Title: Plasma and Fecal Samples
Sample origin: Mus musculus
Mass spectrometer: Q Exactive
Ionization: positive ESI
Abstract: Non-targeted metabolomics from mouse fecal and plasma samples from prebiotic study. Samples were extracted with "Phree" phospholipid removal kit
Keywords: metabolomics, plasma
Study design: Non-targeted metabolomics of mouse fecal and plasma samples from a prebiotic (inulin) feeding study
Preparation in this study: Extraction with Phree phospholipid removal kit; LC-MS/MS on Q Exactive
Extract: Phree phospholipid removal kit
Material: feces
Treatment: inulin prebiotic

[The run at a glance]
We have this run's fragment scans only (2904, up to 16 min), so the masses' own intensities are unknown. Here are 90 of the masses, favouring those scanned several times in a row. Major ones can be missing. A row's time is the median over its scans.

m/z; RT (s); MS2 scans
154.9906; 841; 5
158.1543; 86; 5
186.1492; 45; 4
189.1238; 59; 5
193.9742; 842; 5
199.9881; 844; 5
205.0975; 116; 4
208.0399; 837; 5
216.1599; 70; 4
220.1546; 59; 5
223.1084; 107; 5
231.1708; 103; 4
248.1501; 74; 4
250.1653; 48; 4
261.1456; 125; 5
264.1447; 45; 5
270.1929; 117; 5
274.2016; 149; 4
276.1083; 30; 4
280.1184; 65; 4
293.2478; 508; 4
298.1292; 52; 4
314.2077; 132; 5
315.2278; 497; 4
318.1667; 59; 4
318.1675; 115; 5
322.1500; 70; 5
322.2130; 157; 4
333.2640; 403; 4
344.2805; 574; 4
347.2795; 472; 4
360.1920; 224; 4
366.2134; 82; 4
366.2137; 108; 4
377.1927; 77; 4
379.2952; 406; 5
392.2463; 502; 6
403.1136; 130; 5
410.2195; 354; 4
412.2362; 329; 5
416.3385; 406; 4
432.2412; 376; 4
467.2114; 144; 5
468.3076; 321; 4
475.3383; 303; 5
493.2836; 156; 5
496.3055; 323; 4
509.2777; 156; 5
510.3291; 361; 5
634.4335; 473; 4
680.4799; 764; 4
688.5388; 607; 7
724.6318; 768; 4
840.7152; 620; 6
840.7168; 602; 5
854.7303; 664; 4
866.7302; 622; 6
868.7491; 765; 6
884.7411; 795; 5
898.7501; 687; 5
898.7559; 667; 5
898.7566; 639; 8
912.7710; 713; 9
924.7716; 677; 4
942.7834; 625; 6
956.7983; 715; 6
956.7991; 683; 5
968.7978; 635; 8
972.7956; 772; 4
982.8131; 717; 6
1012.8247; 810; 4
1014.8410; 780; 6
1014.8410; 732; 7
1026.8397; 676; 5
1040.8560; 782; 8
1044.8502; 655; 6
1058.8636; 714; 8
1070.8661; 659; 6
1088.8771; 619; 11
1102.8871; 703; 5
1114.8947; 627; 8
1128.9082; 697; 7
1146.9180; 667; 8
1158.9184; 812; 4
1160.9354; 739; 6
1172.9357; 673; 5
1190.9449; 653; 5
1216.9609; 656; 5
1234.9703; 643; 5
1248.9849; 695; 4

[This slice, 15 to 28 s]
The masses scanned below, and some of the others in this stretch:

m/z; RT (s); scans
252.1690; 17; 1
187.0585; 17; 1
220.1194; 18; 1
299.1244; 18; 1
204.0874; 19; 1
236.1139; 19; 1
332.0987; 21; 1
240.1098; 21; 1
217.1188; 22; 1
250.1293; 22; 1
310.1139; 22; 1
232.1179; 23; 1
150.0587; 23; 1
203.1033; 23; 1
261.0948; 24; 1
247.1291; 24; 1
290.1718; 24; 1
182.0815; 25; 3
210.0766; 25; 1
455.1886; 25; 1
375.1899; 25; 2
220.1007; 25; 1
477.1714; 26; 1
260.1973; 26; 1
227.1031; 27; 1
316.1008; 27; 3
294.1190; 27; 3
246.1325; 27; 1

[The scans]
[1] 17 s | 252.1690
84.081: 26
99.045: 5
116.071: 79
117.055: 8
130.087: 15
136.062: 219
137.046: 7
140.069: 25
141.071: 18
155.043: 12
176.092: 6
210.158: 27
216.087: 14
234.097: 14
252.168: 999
Losses from the precursor: C2H2O to 210.158. By mass alone: 130.087 C6H12NO2+, 116.071 C5H10NO2+, 84.081 C5H10N+.

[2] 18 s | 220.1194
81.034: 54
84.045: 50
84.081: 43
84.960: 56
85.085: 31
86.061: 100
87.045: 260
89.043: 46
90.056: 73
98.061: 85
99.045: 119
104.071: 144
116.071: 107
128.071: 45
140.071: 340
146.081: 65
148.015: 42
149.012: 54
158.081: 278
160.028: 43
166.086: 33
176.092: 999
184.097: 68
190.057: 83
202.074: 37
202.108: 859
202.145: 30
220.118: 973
C9H18NO5+; most likely C9H17NO5 as [M+H]+. No structure assigned.
Peak formulas, by exact mass:
- m/z 81.034 C5H5O+
- m/z 84.045 C4H6NO+ (loss of C5H12O4)
- m/z 84.081 C5H10N+ (loss of C4H8O5)
- m/z 86.061 C4H8NO+ (loss of C5H10O4)
- m/z 87.045 C4H7O2+ (loss of C5H11NO3)
- m/z 90.056 C3H8NO2+ (loss of C6H10O3)
- m/z 98.061 C5H8NO+ (loss of C4H10O4)
- m/z 99.045 C5H7O2+ (loss of C4H11NO3)
- m/z 104.071 C4H10NO2+ (loss of C5H8O3)
- m/z 116.071 C5H10NO2+ (loss of C4H8O3)
- m/z 128.071 C6H10NO2+ (loss of C3H8O3)
- m/z 140.071 C7H10NO2+
- m/z 146.081 C6H12NO3+ (loss of C3H6O2)
- m/z 158.081 C7H12NO3+ (loss of C2H6O2)
- m/z 176.092 C7H14NO4+ (loss of C2H4O)
- m/z 184.097 C9H14NO3+ (loss of 2 H2O)
- m/z 202.108 C9H16NO4+ (loss of H2O)
- m/z 220.118 C9H18NO5+ (precursor)

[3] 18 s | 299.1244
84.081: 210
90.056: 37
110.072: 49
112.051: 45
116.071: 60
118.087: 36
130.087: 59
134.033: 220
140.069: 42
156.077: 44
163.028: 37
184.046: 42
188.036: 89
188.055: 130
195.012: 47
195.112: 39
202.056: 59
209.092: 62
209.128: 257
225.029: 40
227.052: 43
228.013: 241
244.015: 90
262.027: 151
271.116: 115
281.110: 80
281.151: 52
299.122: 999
By mass alone: 156.077 C6H10N3O2+, 130.087 C6H12NO2+, 118.087 C5H12NO2+, 116.071 C5H10NO2+, 90.056 C3H8NO2+, 84.081 C5H10N+. Often a marker: 84.081 (lysine or pipecolate immonium); isomers are possible.

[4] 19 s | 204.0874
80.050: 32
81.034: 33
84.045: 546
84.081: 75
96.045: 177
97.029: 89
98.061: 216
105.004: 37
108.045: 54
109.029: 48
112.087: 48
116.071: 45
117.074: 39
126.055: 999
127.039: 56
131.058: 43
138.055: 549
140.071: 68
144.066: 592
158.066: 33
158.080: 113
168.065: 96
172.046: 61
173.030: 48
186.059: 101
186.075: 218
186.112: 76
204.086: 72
Likely N-acetylglucosamine, CC(=O)NC1C(O)OC(CO)C(O)C1O or a close isomer (C8H15NO6, [M+H-H2O]+). Likely class: Organooxygen compounds.
Peak formulas, by exact mass:
- m/z 84.045 C4H6NO+ (loss of C4H8O4)
- m/z 84.081 C5H10N+ (loss of C3H4O5)
- m/z 96.045 C5H6NO+ (loss of C3H8O4)
- m/z 97.029 C5H5O2+ (loss of C3H9NO3)
- m/z 98.061 C5H8NO+ (loss of C3H6O4)
- m/z 108.045 C6H6NO+
- m/z 109.029 C6H5O2+
- m/z 116.071 C5H10NO2+ (loss of C3H4O3)
- m/z 126.055 C6H8NO2+ (loss of C2H6O3)
- m/z 127.039 C6H7O3+ (loss of C2H7NO2)
- m/z 138.055 C7H8NO2+
- m/z 140.071 C7H10NO2+ (loss of CH2O2 + H2O)
- m/z 144.066 C6H10NO3+ (loss of C2H4O2)
- m/z 168.065 C8H10NO3+ (loss of 2 H2O)
- m/z 204.086 C8H14NO5+ (precursor)
Structure candidates for C8H15NO6 [M+H-H2O]+, most likely first:
- N-acetylglucosamine, CC(=O)NC1C(O)OC(CO)C(O)C1O (0.22)
- N-Acetyl-D-Mannosamine, CC(=O)NC(C=O)C(O)C(O)C(O)CO (0.05)
- other (0.73)

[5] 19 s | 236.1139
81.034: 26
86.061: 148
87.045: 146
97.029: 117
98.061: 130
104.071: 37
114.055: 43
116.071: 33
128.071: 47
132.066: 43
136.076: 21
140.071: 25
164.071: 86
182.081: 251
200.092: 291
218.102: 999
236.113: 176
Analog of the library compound (CC(CO)NC(C=O)C(O)C(O)C(O)CO); mass difference -2.0157, -H2. So [M+H]+ of C9H17NO6. Probably two fewer hydrogens (one more ring or double bond); the site is not known. The formula is firmer than the structure.
Peak formulas, by exact mass:
- m/z 86.061 C4H8NO+ (loss of C5H10O5)
- m/z 97.029 C5H5O2+
- m/z 98.061 C5H8NO+ (loss of C4H10O5)
- m/z 114.055 C5H8NO2+ (loss of C4H10O4)
- m/z 116.071 C5H10NO2+ (loss of C4H8O4)
- m/z 128.071 C6H10NO2+ (loss of C3H8O4)
- m/z 136.076 C8H10NO+
- m/z 140.071 C7H10NO2+
- m/z 164.071 C9H10NO2+
- m/z 182.081 C9H12NO3+ (loss of 3 H2O)
- m/z 200.092 C9H14NO4+ (loss of 2 H2O)
- m/z 218.102 C9H16NO5+ (loss of H2O)
- m/z 236.113 C9H18NO6+ (precursor)

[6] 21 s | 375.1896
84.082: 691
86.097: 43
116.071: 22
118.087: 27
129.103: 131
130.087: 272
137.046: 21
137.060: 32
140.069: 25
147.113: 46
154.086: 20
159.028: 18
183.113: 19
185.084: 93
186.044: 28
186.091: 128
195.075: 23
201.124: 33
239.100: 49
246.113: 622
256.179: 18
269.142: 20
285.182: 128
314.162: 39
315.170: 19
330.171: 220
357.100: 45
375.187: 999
By mass alone: 147.113 C6H15N2O2+, 130.087 C6H12NO2+, 129.103 C6H13N2O+, 86.097 C5H12N+, 84.082 C5H10N+. Often a marker: 84.082 (lysine or pipecolate immonium); isomers are possible.

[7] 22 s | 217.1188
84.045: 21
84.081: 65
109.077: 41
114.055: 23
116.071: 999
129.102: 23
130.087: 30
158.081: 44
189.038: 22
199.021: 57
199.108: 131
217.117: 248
C9H17N2O4+; most likely C9H16N2O4 as [M+H]+. No structure assigned. Likely class: Carboxylic acids and derivatives.
Peak formulas, by exact mass:
- m/z 84.081 C5H10N+ (loss of C4H7NO4)
- m/z 109.077 C6H9N2+ (loss of C3H8O4)
- m/z 116.071 C5H10NO2+ (loss of C4H7NO2)
- m/z 158.081 C7H12NO3+ (loss of C2H5NO)
- m/z 199.108 C9H15N2O3+ (loss of H2O)
- m/z 217.117 C9H17N2O4+ (precursor)

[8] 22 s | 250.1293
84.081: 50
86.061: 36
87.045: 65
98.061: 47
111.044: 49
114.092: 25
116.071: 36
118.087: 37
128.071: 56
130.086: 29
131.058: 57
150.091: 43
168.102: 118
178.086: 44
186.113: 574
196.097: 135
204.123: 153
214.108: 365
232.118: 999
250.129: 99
Level 3: related to the [M+H]+ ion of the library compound, CC(C)CC(NC(C=O)C(O)C(O)C(O)CO)C(=O)O, with -C2H4O (-44.0262 Da). Formula C10H19NO6, [M+H]+. The formula is firmer than the structure.
Peak formulas, by exact mass:
- m/z 84.081 C5H10N+ (loss of C5H10O6)
- m/z 114.092 C6H12NO+ (loss of C4H8O5)
- m/z 130.086 C6H12NO2+ (loss of C4H8O4)
- m/z 150.091 C9H12NO+
- m/z 168.102 C9H14NO2+
- m/z 186.113 C9H16NO3+ (loss of CH2O2 + H2O)
- m/z 196.097 C10H14NO3+ (loss of 3 H2O)
- m/z 204.123 C9H18NO4+ (loss of CH2O2)
- m/z 214.108 C10H16NO4+ (loss of 2 H2O)
- m/z 232.118 C10H18NO5+ (loss of H2O)
- m/z 250.129 C10H20NO6+ (precursor)

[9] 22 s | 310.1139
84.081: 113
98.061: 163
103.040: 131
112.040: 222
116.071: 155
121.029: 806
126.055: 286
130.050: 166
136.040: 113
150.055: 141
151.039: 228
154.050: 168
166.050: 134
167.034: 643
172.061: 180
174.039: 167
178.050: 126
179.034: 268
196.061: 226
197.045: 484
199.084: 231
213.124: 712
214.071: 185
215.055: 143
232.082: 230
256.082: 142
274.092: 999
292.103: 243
[M+H]+ of N-acetylneuraminate (C11H19NO9); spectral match. CC(O)=NC1C(O)CC(O)(C(=O)O)OC1C(O)C(O)CO The spectrum does not separate it from Aceneuramic acid (CC(=O)NC(C(O)CC(=O)C(=O)O)C(O)C(O)C(O)CO).
Peak formulas, by exact mass:
- m/z 103.040 C4H7O3+
- m/z 112.040 C5H6NO2+ (loss of C6H14O7)
- m/z 121.029 C7H5O2+
- m/z 126.055 C6H8NO2+ (loss of C5H12O7)
- m/z 130.050 C5H8NO3+ (loss of C6H12O6)
- m/z 136.040 C7H6NO2+
- m/z 150.055 C8H8NO2+
- m/z 151.039 C8H7O3+
- m/z 154.050 C7H8NO3+
- m/z 166.050 C8H8NO3+
- m/z 167.034 C8H7O4+
- m/z 172.061 C7H10NO4+ (loss of C4H10O5)
- m/z 178.050 C9H8NO3+
- m/z 179.034 C9H7O4+
- m/z 196.061 C9H10NO4+
- m/z 197.045 C9H9O5+
- m/z 214.071 C9H12NO5+
- m/z 215.055 C9H11O6+
- m/z 232.082 C9H14NO6+ (loss of C2H6O3)
- m/z 256.082 C11H14NO6+ (loss of 3 H2O)
- m/z 274.092 C11H16NO7+ (loss of 2 H2O)
- m/z 292.103 C11H18NO8+ (loss of H2O)

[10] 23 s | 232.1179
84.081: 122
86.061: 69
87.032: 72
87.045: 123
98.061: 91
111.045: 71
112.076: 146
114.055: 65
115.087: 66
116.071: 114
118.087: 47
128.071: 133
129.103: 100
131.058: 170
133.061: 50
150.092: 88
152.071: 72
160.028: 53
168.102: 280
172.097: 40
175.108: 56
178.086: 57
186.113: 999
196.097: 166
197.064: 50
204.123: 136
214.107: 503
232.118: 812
Appears at about the same time as scan 8, and together they fit one molecule, C10H19NO6, as [M+H]+ there and [M+H-H2O]+ here. The ion is then C10H18NO5+.
Peak formulas, by exact mass:
- m/z 84.081 C5H10N+ (loss of C5H8O5)
- m/z 86.061 C4H8NO+ (loss of C6H10O4)
- m/z 87.045 C4H7O2+ (loss of C6H11NO3)
- m/z 98.061 C5H8NO+ (loss of C5H10O4)
- m/z 111.045 C6H7O2+ (loss of C4H11NO3)
- m/z 112.076 C6H10NO+ (loss of C4H8O4)
- m/z 114.055 C5H8NO2+ (loss of C5H10O3)
- m/z 116.071 C5H10NO2+ (loss of C5H8O3)
- m/z 118.087 C5H12NO2+ (loss of C5H6O3)
- m/z 128.071 C6H10NO2+ (loss of C4H8O3)
- m/z 150.092 C9H12NO+
- m/z 152.071 C8H10NO2+
- m/z 168.102 C9H14NO2+ (loss of CH2O2 + H2O)
- m/z 172.097 C8H14NO3+ (loss of C2H4O2)
- m/z 178.086 C10H12NO2+ (loss of 3 H2O)
- m/z 186.113 C9H16NO3+ (loss of CH2O2)
- m/z 196.097 C10H14NO3+ (loss of 2 H2O)
- m/z 204.123 C9H18NO4+ (loss of CO)
- m/z 214.107 C10H16NO4+ (loss of H2O)
- m/z 232.118 C10H18NO5+ (precursor)

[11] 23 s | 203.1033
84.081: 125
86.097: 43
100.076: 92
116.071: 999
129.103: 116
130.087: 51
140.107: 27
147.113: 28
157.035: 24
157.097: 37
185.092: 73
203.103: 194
C8H15N2O4+; most likely C8H14N2O4 as [M+H]+. No structure assigned.
Peak formulas, by exact mass:
- m/z 84.081 C5H10N+ (loss of C3H5NO4)
- m/z 86.097 C5H12N+ (loss of C3H3NO4)
- m/z 100.076 C5H10NO+ (loss of C3H5NO3)
- m/z 116.071 C5H10NO2+ (loss of C3H5NO2)
- m/z 129.103 C6H13N2O+ (loss of C2H2O3)
- m/z 130.087 C6H12NO2+ (loss of C2H3NO2)
- m/z 185.092 C8H13N2O3+ (loss of H2O)
- m/z 203.103 C8H15N2O4+ (precursor)
Structure candidates for C8H14N2O4 [M+H]+, most likely first:
- Ser-Pro, NC(CO)C(=O)N1CCCC1C(=O)O (0.49)
- other (0.51)

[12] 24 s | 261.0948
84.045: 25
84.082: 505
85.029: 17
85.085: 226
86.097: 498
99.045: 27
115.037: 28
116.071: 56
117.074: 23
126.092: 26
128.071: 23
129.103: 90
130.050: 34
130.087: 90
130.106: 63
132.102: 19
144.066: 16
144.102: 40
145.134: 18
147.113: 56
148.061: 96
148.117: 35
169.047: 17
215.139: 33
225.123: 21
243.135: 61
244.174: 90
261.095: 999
By mass alone: 130.087 C6H12NO2+, 130.050 C5H8NO3+, 129.103 C6H13N2O+, 116.071 C5H10NO2+, 99.045 C5H7O2+, 86.097 C5H12N+, 84.082 C5H10N+. Often a marker: 86.097 (leucine or isoleucine immonium), 84.082 (lysine or pipecolate immonium); isomers are possible.

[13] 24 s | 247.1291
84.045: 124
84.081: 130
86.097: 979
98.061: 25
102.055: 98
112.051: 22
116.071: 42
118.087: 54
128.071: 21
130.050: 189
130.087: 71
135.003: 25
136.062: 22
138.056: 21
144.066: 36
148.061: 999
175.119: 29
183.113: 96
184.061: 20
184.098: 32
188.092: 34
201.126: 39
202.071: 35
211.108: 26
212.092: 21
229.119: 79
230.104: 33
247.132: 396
C10H19N2O5+; most likely C10H18N2O5 as [M+H]+. No structure assigned.
Peak formulas, by exact mass:
- m/z 84.045 C4H6NO+ (loss of C6H13NO4)
- m/z 84.081 C5H10N+ (loss of C5H9NO5)
- m/z 86.097 C5H12N+ (loss of C5H7NO5)
- m/z 102.055 C4H8NO2+ (loss of C6H11NO3)
- m/z 116.071 C5H10NO2+ (loss of C5H9NO3)
- m/z 118.087 C5H12NO2+ (loss of C5H7NO3)
- m/z 130.050 C5H8NO3+ (loss of C5H11NO2)
- m/z 130.087 C6H12NO2+ (loss of C4H7NO3)
- m/z 148.061 C5H10NO4+ (loss of C5H9NO)
- m/z 183.113 C9H15N2O2+ (loss of CH2O2 + H2O)
- m/z 229.119 C10H17N2O4+ (loss of H2O)
- m/z 247.132 C10H19N2O5+ (precursor)

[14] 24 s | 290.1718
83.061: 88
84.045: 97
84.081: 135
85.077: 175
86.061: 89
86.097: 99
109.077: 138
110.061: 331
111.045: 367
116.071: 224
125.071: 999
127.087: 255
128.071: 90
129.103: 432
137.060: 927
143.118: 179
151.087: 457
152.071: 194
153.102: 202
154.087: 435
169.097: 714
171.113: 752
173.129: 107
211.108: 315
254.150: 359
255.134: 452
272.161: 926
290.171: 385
Losses from the precursor: H2O to 272.161, H2O + NH3 to 255.134, 2 H2O to 254.150. Ranked ion formulas (unconfirmed): C12H24N3O5+, score 0.90. If right, neutral C12H23N3O5, [M+H]+. If C12H24N3O5+: fragments: 272.161 C12H22N3O4+, 255.134 C12H19N2O4+, 254.150 C12H20N3O3+, 211.108 C10H15N2O3+, 173.129 C8H17N2O2+, 171.113 C8H15N2O2+, 169.097 C8H13N2O2+, 154.087 C8H12NO2+, 153.102 C8H13N2O+, 152.071 C8H10NO2+, 151.087 C8H11N2O+, 143.118 C7H15N2O+, 137.060 C8H9O2+, 129.103 C6H13N2O+, 128.071 C6H10NO2+, 127.087 C6H11N2O+, 125.071 C6H9N2O+, 116.071 C5H10NO2+, 111.045 C6H7O2+, 110.061 C6H8NO+, 109.077 C6H9N2+, 86.097 C5H12N+, 86.061 C4H8NO+, 85.077 C4H9N2+, 84.081 C5H10N+, 84.045 C4H6NO+, 83.061 C4H7N2+.

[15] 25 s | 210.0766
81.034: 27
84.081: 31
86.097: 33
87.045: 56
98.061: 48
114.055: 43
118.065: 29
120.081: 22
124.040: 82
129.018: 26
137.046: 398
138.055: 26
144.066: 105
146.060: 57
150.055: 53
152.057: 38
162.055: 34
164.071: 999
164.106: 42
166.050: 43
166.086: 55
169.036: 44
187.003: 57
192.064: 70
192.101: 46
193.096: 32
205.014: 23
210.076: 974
C10H12NO4+; most likely C10H11NO4 as [M+H]+. No structure assigned.
Peak formulas, by exact mass:
- m/z 87.045 C4H7O2+ (loss of C6H5NO2)
- m/z 98.061 C5H8NO+ (loss of C5H4O3)
- m/z 114.055 C5H8NO2+ (loss of C5H4O2)
- m/z 124.040 C6H6NO2+ (loss of C4H6O2)
- m/z 144.066 C6H10NO3+ (loss of C4H2O)
- m/z 146.060 C9H8NO+ (loss of CH2O2 + H2O)
- m/z 150.055 C8H8NO2+ (loss of C2H4O2)
- m/z 164.071 C9H10NO2+ (loss of CH2O2)
- m/z 166.050 C8H8NO3+ (loss of C2H4O)
- m/z 166.086 C9H12NO2+ (loss of CO2)
- m/z 210.076 C10H12NO4+ (precursor)

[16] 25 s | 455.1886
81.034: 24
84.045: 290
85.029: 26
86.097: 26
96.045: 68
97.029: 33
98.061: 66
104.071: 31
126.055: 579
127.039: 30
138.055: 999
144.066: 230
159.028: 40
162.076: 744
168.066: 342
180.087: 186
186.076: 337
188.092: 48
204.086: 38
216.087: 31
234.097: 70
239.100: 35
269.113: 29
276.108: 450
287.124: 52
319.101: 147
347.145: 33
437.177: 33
[M+H]+ of C17H30N2O12: (NAG)(MUR)-None, CC(=O)NC1C(OC2C(CO)OC(O)C(N)C2OC(C)C(=O)O)OC(CO)C(O)C1O, or an isomer much like it.
Peak formulas, by exact mass:
- m/z 84.045 C4H6NO+
- m/z 96.045 C5H6NO+
- m/z 98.061 C5H8NO+
- m/z 126.055 C6H8NO2+
- m/z 138.055 C7H8NO2+
- m/z 144.066 C6H10NO3+
- m/z 162.076 C6H12NO4+
- m/z 168.066 C8H10NO3+
- m/z 180.087 C6H14NO5+
- m/z 186.076 C8H12NO4+
- m/z 188.092 C8H14NO4+
- m/z 234.097 C9H16NO6+
- m/z 276.108 C11H18NO7+ (loss of C6H13NO5)
- m/z 287.124 C12H19N2O6+ (loss of C5H12O6)
- m/z 319.101 C8H19N2O11+ (loss of C9H12O)

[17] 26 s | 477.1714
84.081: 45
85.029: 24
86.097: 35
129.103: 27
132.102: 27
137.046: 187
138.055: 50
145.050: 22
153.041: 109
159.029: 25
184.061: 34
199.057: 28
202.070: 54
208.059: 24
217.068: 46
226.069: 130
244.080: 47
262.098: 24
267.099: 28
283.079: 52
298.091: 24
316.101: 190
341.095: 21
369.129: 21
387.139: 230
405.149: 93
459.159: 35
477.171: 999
Elutes with scan 16, and together they fit one molecule, C17H30N2O12, as [M+H]+ there and [M+Na]+ here. Going by this scan only: Tentatively (G)(NAM)-None, CC(=O)NC1C(O)OC(CO)C(OC2OC(CO)C(O)C(O)C2N)C1OC(C)C(=O)O (C17H30N2O12, [M+Na]+).
Peak formulas, by exact mass:
- m/z 84.081 C5H10N+
- m/z 85.029 C4H5O2+
- m/z 86.097 C5H12N+
- m/z 129.103 C6H13N2O+
- m/z 132.102 C6H14NO2+
- m/z 138.055 C7H8NO2+
- m/z 145.050 C6H9O4+
- m/z 159.029 C6H7O5+
- m/z 184.061 C8H10NO4+
- m/z 202.070 C6H13NNaO5+
- m/z 208.059 C8H11NNaO4+
- m/z 226.069 C8H13NNaO5+
- m/z 244.080 C8H15NNaO6+
- m/z 298.091 C11H17NNaO7+ (loss of C6H13NO5)
- m/z 316.101 C11H19NNaO8+ (loss of C6H11NO4)
- m/z 341.095 C12H18N2NaO8+ (loss of C5H12O4)
- m/z 459.159 C17H28N2NaO11+ (loss of H2O)
- m/z 477.171 C17H30N2NaO12+ (precursor)
Structure candidates for C17H30N2O12 [M+Na]+, most likely first:
- (G)(NAM)-None, CC(=O)NC1C(O)OC(CO)C(OC2OC(CO)C(O)C(O)C2N)C1OC(C)C(=O)O (0.56)
- (NAG)(MUR)-None, CC(=O)NC1C(OC2C(CO)OC(O)C(N)C2OC(C)C(=O)O)OC(CO)C(O)C1O (0.06)
- CC(=O)NC(C=O)C(OC(=O)C(C)OC1C(N)C(O)OC(CO)C1O)C(O)C(O)CO (0.03)
- other (0.35)

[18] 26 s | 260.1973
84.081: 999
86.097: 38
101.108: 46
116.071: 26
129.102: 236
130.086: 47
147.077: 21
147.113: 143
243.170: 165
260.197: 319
H-Lys-Leu-OH, C12H25N3O3, [M+H]+, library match (level 2). SMILES CC(C)CC(NC(=O)C(N)CCCCN)C(=O)O Could also be Lysyl-Isoleucine (CCC(C)C(NC(=O)C(N)CCCCN)C(=O)O).
Peak formulas, by exact mass:
- m/z 84.081 C5H10N+ (loss of C7H16N2O3)
- m/z 86.097 C5H12N+ (loss of C7H14N2O3)
- m/z 101.108 C5H13N2+ (loss of C7H13NO3)
- m/z 129.102 C6H13N2O+ (loss of C6H13NO2)
- m/z 130.086 C6H12NO2+ (loss of C6H14N2O)
- m/z 147.077 C5H11N2O3+ (loss of C7H15N)
- m/z 147.113 C6H15N2O2+ (loss of C6H11NO)
- m/z 243.170 C12H23N2O3+ (loss of NH3)
- m/z 260.197 C12H26N3O3+ (precursor)

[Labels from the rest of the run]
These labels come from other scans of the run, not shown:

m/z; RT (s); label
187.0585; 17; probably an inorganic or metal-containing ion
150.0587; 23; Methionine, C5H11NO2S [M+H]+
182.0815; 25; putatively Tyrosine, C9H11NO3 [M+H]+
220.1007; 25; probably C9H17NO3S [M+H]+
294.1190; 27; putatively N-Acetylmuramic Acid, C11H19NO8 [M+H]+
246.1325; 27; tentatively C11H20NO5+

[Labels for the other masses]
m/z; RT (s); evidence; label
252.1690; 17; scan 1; unknown
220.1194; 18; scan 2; probably C9H17NO5 [M+H]+
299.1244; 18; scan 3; unknown
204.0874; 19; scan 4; likely N-acetylglucosamine or an isomer, C8H15NO6 [M+H-H2O]+
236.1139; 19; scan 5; probably C9H17NO6 [M+H]+
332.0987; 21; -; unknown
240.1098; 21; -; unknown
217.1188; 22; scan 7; probably C9H16N2O4 [M+H]+
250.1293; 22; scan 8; probably C10H19NO6 [M+H]+
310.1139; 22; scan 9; putatively N-acetylneuraminate or an isomer, C11H19NO9 [M+H]+
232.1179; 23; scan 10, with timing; probably [M+H-H2O]+ of the molecule that gives 250.1293 (C10H19NO6)
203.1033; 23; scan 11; probably C8H14N2O4 [M+H]+
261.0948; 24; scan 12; unknown
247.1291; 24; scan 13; probably C10H18N2O5 [M+H]+
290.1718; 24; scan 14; unknown
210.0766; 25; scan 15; probably C10H11NO4 [M+H]+
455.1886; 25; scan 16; (NAG)(MUR)-None or an isomer, C17H30N2O12 [M+H]+
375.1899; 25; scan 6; unknown
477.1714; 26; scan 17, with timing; tentatively (G)(NAM)-None, C17H30N2O12 [M+Na]+, though it may just be [M+Na]+ of the molecule that gives 455.1886 ((NAG)(MUR)-None or an isomer)
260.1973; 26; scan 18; putatively H-Lys-Leu-OH or an isomer, C12H25N3O3 [M+H]+
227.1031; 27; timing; probably [M+NH4]+ of the molecule that gives 210.0766 (C10H11NO4)
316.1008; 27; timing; probably [M+Na]+ of the molecule that gives 294.1190 (putatively N-Acetylmuramic Acid)

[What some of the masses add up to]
- At 22 s, 2 masses probably come from one molecule, C10H19NO6: 250.1293 [M+H]+ and 232.1179 [M+H-H2O]+.
- At 25 s, 2 masses probably come from one molecule, C10H11NO4: 210.0766 [M+H]+ and 227.1031 [M+NH4]+.
- At 27 s, 2 masses probably come from one molecule, putatively N-Acetylmuramic Acid (C11H19NO8): 294.1190 [M+H]+ and 316.1008 [M+Na]+.